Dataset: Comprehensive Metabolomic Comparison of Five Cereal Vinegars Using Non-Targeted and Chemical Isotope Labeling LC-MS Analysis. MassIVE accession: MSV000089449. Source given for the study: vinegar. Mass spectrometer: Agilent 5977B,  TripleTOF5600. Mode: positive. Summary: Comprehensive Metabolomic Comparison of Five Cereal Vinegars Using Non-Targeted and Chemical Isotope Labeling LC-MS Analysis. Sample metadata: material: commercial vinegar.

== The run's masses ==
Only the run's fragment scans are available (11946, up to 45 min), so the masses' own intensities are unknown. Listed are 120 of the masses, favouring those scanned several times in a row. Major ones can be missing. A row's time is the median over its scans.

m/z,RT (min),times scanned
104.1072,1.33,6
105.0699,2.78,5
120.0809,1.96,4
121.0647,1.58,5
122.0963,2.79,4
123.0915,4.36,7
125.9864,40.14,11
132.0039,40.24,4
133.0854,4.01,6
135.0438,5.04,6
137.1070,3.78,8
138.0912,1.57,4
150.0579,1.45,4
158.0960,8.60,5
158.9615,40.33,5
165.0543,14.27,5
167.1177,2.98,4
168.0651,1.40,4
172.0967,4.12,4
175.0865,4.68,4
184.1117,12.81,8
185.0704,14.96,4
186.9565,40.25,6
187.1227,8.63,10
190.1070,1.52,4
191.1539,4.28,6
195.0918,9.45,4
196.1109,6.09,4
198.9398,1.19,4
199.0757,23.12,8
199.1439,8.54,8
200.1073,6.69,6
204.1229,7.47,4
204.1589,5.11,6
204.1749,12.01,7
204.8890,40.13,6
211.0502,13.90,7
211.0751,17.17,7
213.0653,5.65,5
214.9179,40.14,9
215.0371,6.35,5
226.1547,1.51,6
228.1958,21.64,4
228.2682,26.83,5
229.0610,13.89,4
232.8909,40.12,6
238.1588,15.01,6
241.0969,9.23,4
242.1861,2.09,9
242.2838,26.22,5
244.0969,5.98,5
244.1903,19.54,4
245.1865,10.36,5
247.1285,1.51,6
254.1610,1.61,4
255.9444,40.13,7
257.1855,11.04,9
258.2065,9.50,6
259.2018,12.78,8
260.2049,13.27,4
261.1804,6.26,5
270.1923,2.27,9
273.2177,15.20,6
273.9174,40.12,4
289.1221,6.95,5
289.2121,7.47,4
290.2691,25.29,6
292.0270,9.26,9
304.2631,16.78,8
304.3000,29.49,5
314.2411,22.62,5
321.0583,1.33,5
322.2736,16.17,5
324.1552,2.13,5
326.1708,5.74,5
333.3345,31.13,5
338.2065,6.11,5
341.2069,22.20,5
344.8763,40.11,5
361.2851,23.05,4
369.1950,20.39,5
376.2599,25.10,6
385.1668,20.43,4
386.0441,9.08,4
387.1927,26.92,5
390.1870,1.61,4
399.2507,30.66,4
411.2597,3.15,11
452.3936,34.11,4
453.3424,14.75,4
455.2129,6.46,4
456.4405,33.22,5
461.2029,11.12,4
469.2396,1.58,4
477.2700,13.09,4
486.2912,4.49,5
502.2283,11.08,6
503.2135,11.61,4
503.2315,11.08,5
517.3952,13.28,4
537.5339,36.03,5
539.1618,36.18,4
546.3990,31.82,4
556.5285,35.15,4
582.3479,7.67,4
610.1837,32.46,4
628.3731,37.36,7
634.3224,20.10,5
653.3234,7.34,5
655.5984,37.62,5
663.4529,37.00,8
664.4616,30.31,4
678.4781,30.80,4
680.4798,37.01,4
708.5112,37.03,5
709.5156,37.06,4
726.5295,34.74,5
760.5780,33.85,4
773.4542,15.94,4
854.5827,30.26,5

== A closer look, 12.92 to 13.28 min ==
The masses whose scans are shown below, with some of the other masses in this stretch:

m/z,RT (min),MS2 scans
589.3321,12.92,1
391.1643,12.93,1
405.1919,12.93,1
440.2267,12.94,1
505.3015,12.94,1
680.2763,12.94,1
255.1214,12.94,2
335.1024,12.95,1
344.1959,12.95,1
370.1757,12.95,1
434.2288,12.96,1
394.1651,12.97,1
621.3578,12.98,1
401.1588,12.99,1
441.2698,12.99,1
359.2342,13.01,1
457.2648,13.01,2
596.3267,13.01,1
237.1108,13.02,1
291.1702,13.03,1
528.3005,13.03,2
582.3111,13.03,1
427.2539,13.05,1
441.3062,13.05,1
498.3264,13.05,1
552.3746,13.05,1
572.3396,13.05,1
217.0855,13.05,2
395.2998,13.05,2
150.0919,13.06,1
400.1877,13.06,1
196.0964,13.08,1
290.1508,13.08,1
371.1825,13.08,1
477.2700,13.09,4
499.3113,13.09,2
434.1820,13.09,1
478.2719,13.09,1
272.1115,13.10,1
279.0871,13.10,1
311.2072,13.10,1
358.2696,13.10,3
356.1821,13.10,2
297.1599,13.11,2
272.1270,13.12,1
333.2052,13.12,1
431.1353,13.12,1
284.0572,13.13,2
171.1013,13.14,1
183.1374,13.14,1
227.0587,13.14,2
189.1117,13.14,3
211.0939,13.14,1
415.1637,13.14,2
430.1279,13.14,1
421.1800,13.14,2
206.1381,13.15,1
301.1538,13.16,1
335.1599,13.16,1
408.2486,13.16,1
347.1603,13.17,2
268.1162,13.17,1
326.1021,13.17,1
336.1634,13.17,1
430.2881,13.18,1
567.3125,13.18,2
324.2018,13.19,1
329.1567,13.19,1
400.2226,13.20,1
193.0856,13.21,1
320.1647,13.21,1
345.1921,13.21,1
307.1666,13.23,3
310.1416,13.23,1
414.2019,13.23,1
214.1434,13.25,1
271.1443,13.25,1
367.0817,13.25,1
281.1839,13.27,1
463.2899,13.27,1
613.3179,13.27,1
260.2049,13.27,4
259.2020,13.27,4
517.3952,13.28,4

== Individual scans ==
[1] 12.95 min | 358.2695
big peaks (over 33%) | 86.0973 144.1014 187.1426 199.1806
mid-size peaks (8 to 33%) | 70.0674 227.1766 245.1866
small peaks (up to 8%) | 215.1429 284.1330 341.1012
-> Tentative composition C18H36N3O4+.
Peak formulas, by exact mass: 86.0973: C5H12N+ | 144.1014: C7H14NO2+ | 199.1806: C11H23N2O+ | 215.1429: C15H19O+ | 227.1766: C12H23N2O2+ | 245.1866: C12H25N2O3+

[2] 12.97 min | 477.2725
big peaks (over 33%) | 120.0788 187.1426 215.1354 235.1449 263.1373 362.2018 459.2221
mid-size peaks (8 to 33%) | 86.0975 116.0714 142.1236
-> Ion C24H37N4O6+, likely [M+H]+ of C24H36N4O6; structure open.
Chance of each structure for C24H36N4O6 [M+H]+: CCC(C)C(NC(=O)C(N)C(C)O)C(=O)NC(Cc1ccccc1)C(=O)N1CCCC1C(=O)O (in silico) (0.11) | CC(C)CC(NC(=O)C(N)C(C)O)C(=O)NC(Cc1ccccc1)C(=O)N1CCCC1C(=O)O (in silico) (0.06) | other (0.83)
Peak formulas, by exact mass: 86.0975: C5H12N+ | 116.0714: C5H10NO2+ | 142.1236: C8H16NO+ | 235.1449: C13H19N2O2+ | 362.2018: C23H26N2O2+•

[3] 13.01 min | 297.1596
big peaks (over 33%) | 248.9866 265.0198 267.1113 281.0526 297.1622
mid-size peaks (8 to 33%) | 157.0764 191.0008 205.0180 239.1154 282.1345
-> Low-mass fragments fit 157.0764 C10H9N2+.

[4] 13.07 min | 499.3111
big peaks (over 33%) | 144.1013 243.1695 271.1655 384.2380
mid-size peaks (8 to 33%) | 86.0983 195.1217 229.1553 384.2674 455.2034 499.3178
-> No confident match or formula.

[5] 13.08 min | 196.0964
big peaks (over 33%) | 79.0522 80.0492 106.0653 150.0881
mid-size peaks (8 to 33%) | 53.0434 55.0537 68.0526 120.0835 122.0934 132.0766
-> Ion C10H14NO3+, likely [M+H]+ of C10H13NO3; structure open.

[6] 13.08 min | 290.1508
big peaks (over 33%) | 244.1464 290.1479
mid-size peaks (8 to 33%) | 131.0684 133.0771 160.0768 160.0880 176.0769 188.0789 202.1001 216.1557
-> Tentative composition C15H20N3O3+.
Peak formulas, by exact mass: 133.0771: C8H9N2+ | 160.0768: C10H10NO+ | 160.0880: C9H10N3+ | 202.1001: C13H14O2+• | 244.1464: C14H18N3O+ (loss of CH2O2) | 290.1479: C15H20N3O3+ precursor

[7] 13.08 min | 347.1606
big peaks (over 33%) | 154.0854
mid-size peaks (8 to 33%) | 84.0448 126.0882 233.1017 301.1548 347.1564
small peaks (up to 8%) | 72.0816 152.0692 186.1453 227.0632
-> Composition C18H23N2O5+; not identified further. A better scan would help confirm this.

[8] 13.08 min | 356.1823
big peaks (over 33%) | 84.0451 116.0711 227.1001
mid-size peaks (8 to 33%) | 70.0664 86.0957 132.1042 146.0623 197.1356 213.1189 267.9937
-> Ion C16H26N3O6+, likely [M+H]+ of C16H25N3O6; structure open.

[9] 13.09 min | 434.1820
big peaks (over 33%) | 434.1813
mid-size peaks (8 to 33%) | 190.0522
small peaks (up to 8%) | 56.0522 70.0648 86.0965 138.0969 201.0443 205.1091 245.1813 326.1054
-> Low-mass fragments fit 86.0965 C5H12N+, 70.0648 C4H8N+.

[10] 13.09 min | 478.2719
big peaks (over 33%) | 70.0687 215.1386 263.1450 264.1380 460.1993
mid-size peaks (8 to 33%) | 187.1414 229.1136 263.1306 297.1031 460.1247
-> Tentative composition C24H37N4O6+. What was isolated is the M+1 isotope of that ion.

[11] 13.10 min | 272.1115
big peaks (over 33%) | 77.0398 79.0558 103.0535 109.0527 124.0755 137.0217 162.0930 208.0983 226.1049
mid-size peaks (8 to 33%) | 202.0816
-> Low-mass fragments fit 77.0398 C6H5+.

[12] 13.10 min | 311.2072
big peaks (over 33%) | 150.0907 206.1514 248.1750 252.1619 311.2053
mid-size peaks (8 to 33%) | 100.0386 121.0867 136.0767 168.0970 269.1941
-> Low-mass fragments fit 136.0767 C8H10NO+, 121.0867 C5H13O3+. Candidate ion formulas, none certain: C15H27N4O3+ 0.29.

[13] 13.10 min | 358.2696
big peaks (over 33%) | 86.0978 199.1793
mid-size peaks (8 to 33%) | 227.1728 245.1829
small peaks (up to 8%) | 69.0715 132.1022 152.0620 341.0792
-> Composition C18H36N3O4+; not identified further. A better scan would help confirm this.

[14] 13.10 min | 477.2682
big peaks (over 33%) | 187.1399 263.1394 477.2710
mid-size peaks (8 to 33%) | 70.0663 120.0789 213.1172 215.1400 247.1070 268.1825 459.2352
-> Ion C24H37N4O6+, likely [M+H]+ of C24H36N4O6; structure open. A better scan would help confirm this.
Peak formulas, by exact mass: 70.0663: C4H8N+ | 215.1400: C10H19N2O3+ | 247.1070: C13H15N2O3+ | 263.1394: C14H19N2O3+ | 268.1825: C17H22N3+ | 459.2352: C24H33N3O6+• | 477.2710: C24H37N4O6+ precursor

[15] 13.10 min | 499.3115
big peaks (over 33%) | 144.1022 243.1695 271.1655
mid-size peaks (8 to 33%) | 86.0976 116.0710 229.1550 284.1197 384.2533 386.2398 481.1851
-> Low-mass fragments fit 116.0710 C5H10NO2+, 86.0976 C5H12N+.

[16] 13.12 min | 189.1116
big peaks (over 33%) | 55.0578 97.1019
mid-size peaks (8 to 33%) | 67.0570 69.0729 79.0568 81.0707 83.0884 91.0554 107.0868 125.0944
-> Composition C9H17O4+; not identified further. This ion alone may not settle the call. Much of the strong signal is not assigned to this ion.

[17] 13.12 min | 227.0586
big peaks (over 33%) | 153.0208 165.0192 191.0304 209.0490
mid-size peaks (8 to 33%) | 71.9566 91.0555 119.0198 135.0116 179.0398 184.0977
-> Tentative composition C10H12ClN2O2+.
Chance of each structure for C10H11ClN2O2 [M+H]+: 2-chloro-4-(1,3-dihydroxypropan-2-ylamino)benzonitrile, N#Cc1ccc(NC(CO)CO)cc1Cl (0.13) | 1-(4-chloro-2-nitrophenyl)pyrrolidine, O=[N+]([O-])c1cc(Cl)ccc1N1CCCC1 (0.07) | other (0.80)
Peak formulas, by exact mass: 91.0555: C7H7+ | 153.0208: C7H6ClN2+ (loss of C3H6O2) | 209.0490: C10H10ClN2O+ (loss of H2O)

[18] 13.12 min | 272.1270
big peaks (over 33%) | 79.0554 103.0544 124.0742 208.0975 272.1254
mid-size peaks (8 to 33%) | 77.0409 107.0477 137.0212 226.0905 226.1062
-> Low-mass fragments fit 103.0544 C8H7+, 79.0554 C6H7+.

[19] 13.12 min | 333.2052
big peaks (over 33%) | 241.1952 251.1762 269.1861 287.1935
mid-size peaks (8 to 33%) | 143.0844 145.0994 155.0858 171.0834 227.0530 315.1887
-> Ion C20H29O4+, likely [M+H]+ of C20H28O4; structure open. Much of the strong signal is not assigned to this ion.

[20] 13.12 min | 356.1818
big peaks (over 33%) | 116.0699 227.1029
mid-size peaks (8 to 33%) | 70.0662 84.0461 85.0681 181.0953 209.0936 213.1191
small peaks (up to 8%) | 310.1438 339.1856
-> Ion C16H26N3O6+, likely [M+H]+ of C16H25N3O6; structure open.
Peak formulas, by exact mass: 70.0662: C4H8N+ | 116.0699: C5H10NO2+ | 209.0936: C10H13N2O3+ | 227.1029: C10H15N2O4+

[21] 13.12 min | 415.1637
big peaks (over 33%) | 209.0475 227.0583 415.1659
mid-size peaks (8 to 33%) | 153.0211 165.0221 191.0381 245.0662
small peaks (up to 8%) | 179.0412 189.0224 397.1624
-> Likely metal adduct ion.

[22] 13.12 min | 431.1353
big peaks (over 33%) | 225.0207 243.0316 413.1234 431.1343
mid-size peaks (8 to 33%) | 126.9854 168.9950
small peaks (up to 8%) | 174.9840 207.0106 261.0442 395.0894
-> Likely iron adduct ion: FeC18H31O8+.

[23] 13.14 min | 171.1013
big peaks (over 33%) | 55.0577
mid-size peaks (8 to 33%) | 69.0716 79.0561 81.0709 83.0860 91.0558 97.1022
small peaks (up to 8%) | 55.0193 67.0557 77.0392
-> Composition C9H15O3+; not identified further. A better scan would help confirm this. Much of the strong signal is not assigned to this ion.

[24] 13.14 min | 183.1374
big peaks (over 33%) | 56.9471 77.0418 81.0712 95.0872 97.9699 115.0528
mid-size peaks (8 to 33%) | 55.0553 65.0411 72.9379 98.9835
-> Ion C11H19O2+, likely [M+H]+ of C11H18O2; structure open. Much of the strong signal is not assigned to this ion.

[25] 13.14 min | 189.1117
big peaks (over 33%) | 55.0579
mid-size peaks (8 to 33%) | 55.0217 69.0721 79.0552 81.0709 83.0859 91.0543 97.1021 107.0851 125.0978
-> Ion C9H17O4+, likely [M+H]+ of C9H16O4; structure open. Much of the strong signal is not assigned to this ion.

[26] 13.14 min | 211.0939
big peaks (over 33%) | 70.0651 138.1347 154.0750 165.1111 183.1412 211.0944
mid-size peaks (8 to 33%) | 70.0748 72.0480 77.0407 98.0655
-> Elutes with scan 25, and the two masses fit one molecule, C9H16O4, as [M+H]+ there and [M+Na]+ here. From this scan alone: Losses from the precursor: C2H8NO4P to 70.0748. Low-mass fragments fit 70.0651 C4H8N+.

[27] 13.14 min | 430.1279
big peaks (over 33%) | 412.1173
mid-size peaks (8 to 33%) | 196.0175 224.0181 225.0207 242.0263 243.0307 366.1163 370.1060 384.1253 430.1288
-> Losses from the precursor: H2O to 412.1173, CH2O2 to 384.1253.

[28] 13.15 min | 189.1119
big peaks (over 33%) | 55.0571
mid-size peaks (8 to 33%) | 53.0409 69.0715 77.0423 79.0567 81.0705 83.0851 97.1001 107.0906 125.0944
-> Composition C9H17O4+; not identified further. This ion alone may not settle the call. Much of the strong signal is not assigned to this ion.

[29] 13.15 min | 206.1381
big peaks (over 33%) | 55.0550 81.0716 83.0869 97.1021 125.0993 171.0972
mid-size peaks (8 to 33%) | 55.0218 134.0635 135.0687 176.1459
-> Elutes with scan 25, and together they fit one molecule, C9H16O4, as [M+H]+ there and [M+NH4]+ here. So this ion is probably C9H20NO4+.

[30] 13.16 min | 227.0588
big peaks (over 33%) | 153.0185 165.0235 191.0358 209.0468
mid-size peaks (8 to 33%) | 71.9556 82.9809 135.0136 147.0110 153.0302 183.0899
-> Likely calcium adduct ion: CaC9H15O4+. A better scan would help confirm this.

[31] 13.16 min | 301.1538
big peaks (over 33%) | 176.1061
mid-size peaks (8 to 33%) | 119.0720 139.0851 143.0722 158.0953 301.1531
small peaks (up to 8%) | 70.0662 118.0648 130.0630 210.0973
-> Low-mass fragments fit 118.0648 C8H8N+, 70.0662 C4H8N+.

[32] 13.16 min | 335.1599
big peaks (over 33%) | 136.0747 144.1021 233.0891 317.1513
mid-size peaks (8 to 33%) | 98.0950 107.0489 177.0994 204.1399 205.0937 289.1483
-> Losses from the precursor: H2O to 317.1513.

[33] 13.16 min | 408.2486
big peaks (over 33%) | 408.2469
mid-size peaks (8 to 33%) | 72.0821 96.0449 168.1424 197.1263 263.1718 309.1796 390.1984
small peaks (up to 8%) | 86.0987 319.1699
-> Tentative composition C21H34N3O5+. A better scan would help confirm this.
Chance of each structure for C21H33N3O5 [M+H]+: CCOC(=O)C(Cc1ccc(O)cc1)NC(=O)C(NC(=O)C(N)C(C)C)C(C)C (in silico) (0.08) | Tyr-Leu-Leu, CC(C)CC(NC(=O)C(CC(C)C)NC(=O)C(N)Cc1ccc(O)cc1)C(=O)O (0.03) | Tyr-Leu-Ile, CCC(C)C(NC(=O)C(CC(C)C)NC(=O)C(N)Cc1ccc(O)cc1)C(=O)O (0.03) | other (0.86)
Peak formulas, by exact mass: 72.0821: C4H10N+ | 96.0449: C5H6NO+ | 309.1796: C16H25N2O4+ (loss of C5H9NO) | 408.2469: C21H34N3O5+ precursor

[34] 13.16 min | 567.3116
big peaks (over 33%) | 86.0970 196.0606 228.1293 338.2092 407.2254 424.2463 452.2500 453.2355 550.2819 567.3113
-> Ion C26H43N6O8+, likely [M+H]+ of C26H42N6O8; structure open. Class: Polypeptides.
Peak formulas, by exact mass: 86.0970: C5H12N+ | 196.0606: C9H10NO4+ | 228.1293: C5H18N5O5+ | 338.2092: C17H28N3O4+ | 407.2254: C15H31N6O7+ | 424.2463: C21H34N3O6+ | 452.2500: C21H34N5O6+ | 453.2355: C21H33N4O7+ | 567.3113: C26H43N6O8+ precursor

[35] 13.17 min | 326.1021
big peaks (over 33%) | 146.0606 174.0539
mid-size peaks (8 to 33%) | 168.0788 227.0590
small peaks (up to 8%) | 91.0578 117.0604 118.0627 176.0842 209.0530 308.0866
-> Tentative composition C18H16NO5+.
Peak formulas, by exact mass: 146.0606: C9H8NO+ | 227.0590: C13H9NO3+•

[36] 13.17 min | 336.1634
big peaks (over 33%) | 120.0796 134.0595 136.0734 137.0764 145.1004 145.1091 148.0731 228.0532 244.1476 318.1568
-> No confident match or formula.

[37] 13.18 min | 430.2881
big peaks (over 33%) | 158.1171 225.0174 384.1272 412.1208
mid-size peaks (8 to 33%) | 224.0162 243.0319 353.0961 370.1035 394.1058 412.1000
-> Not annotated.

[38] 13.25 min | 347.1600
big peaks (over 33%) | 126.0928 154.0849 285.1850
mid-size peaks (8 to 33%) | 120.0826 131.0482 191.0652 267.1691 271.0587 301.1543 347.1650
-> Tentative composition C18H23N2O5+. A better scan would help confirm this.

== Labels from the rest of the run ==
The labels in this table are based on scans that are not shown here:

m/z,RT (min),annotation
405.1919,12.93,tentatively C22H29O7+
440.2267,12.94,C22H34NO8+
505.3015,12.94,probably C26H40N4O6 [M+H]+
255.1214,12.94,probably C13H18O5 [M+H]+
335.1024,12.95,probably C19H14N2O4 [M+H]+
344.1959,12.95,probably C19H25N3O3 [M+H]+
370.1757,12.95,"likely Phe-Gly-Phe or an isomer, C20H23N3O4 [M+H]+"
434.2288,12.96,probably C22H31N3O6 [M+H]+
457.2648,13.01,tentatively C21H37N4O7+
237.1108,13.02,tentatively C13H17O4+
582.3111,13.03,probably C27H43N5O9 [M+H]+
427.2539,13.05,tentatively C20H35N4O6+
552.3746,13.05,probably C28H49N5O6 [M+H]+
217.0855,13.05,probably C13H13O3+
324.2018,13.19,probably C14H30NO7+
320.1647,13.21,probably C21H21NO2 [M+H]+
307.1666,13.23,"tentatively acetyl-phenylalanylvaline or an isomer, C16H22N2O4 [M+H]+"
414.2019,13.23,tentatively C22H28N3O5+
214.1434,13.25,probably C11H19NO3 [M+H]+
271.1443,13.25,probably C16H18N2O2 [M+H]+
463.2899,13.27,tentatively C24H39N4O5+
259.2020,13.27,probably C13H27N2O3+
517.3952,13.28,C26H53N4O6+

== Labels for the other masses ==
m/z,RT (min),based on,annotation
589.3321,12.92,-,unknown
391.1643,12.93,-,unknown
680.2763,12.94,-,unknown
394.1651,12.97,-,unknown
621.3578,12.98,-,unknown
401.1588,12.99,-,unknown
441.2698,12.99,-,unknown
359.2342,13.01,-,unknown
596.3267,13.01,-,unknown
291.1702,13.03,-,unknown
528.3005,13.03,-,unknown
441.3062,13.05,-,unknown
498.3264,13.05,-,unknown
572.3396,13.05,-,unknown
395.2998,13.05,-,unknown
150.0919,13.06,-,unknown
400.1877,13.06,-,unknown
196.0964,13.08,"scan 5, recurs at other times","probably C10H13NO3 [M+H]+ (perhaps background, or a peak's tail)"
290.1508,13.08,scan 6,tentatively C15H20N3O3+
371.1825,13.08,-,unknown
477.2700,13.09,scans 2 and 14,probably C24H36N4O6 [M+H]+
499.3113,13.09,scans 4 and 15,unknown
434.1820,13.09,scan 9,unknown
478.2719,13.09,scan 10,perhaps an isotope peak of C24H37N4O6+
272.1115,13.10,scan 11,unknown
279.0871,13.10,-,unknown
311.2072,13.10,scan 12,unknown
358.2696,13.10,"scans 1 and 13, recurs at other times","tentatively C18H36N3O4+ (perhaps background, or a peak's tail)"
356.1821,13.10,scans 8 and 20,probably C16H25N3O6 [M+H]+
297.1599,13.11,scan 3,unknown
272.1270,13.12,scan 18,unknown
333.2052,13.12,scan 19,probably C20H28O4 [M+H]+ (the spectrum may be mixed)
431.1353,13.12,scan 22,probably an iron adduct ion
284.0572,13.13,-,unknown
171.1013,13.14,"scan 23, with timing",probably [M+H-H2O]+ of the molecule that gives 189.1117 (C9H16O4)
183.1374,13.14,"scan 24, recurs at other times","probably C11H18O2 [M+H]+ (the spectrum may be mixed) (perhaps background, or a peak's tail)"
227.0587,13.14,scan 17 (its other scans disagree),tentatively C10H12ClN2O2+
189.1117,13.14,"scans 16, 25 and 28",probably C9H16O4 [M+H]+ (the spectrum may be mixed)
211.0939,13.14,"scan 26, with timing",probably [M+Na]+ of the molecule that gives 189.1117 (C9H16O4)
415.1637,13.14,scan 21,probably a metal adduct ion
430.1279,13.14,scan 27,unknown
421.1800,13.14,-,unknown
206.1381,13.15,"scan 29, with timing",probably [M+NH4]+ of the molecule that gives 189.1117 (C9H16O4)
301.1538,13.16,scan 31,unknown
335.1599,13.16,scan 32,unknown
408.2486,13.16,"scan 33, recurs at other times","tentatively C21H34N3O5+ (perhaps background, or a peak's tail)"
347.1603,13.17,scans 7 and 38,probably C18H23N2O5+
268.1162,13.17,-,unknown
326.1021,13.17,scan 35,tentatively C18H16NO5+
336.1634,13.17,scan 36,unknown
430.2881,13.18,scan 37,unknown
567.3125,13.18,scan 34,probably C26H42N6O8 [M+H]+
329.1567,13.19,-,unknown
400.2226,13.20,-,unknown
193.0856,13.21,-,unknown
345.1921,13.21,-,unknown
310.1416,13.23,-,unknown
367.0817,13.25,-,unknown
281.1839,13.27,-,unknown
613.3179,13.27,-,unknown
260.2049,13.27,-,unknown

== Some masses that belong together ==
- At 13.14 min, 4 masses probably come from one molecule, C9H16O4: 189.1117 [M+H]+, 211.0939 [M+Na]+, 206.1381 [M+NH4]+ and 171.1013 [M+H-H2O]+.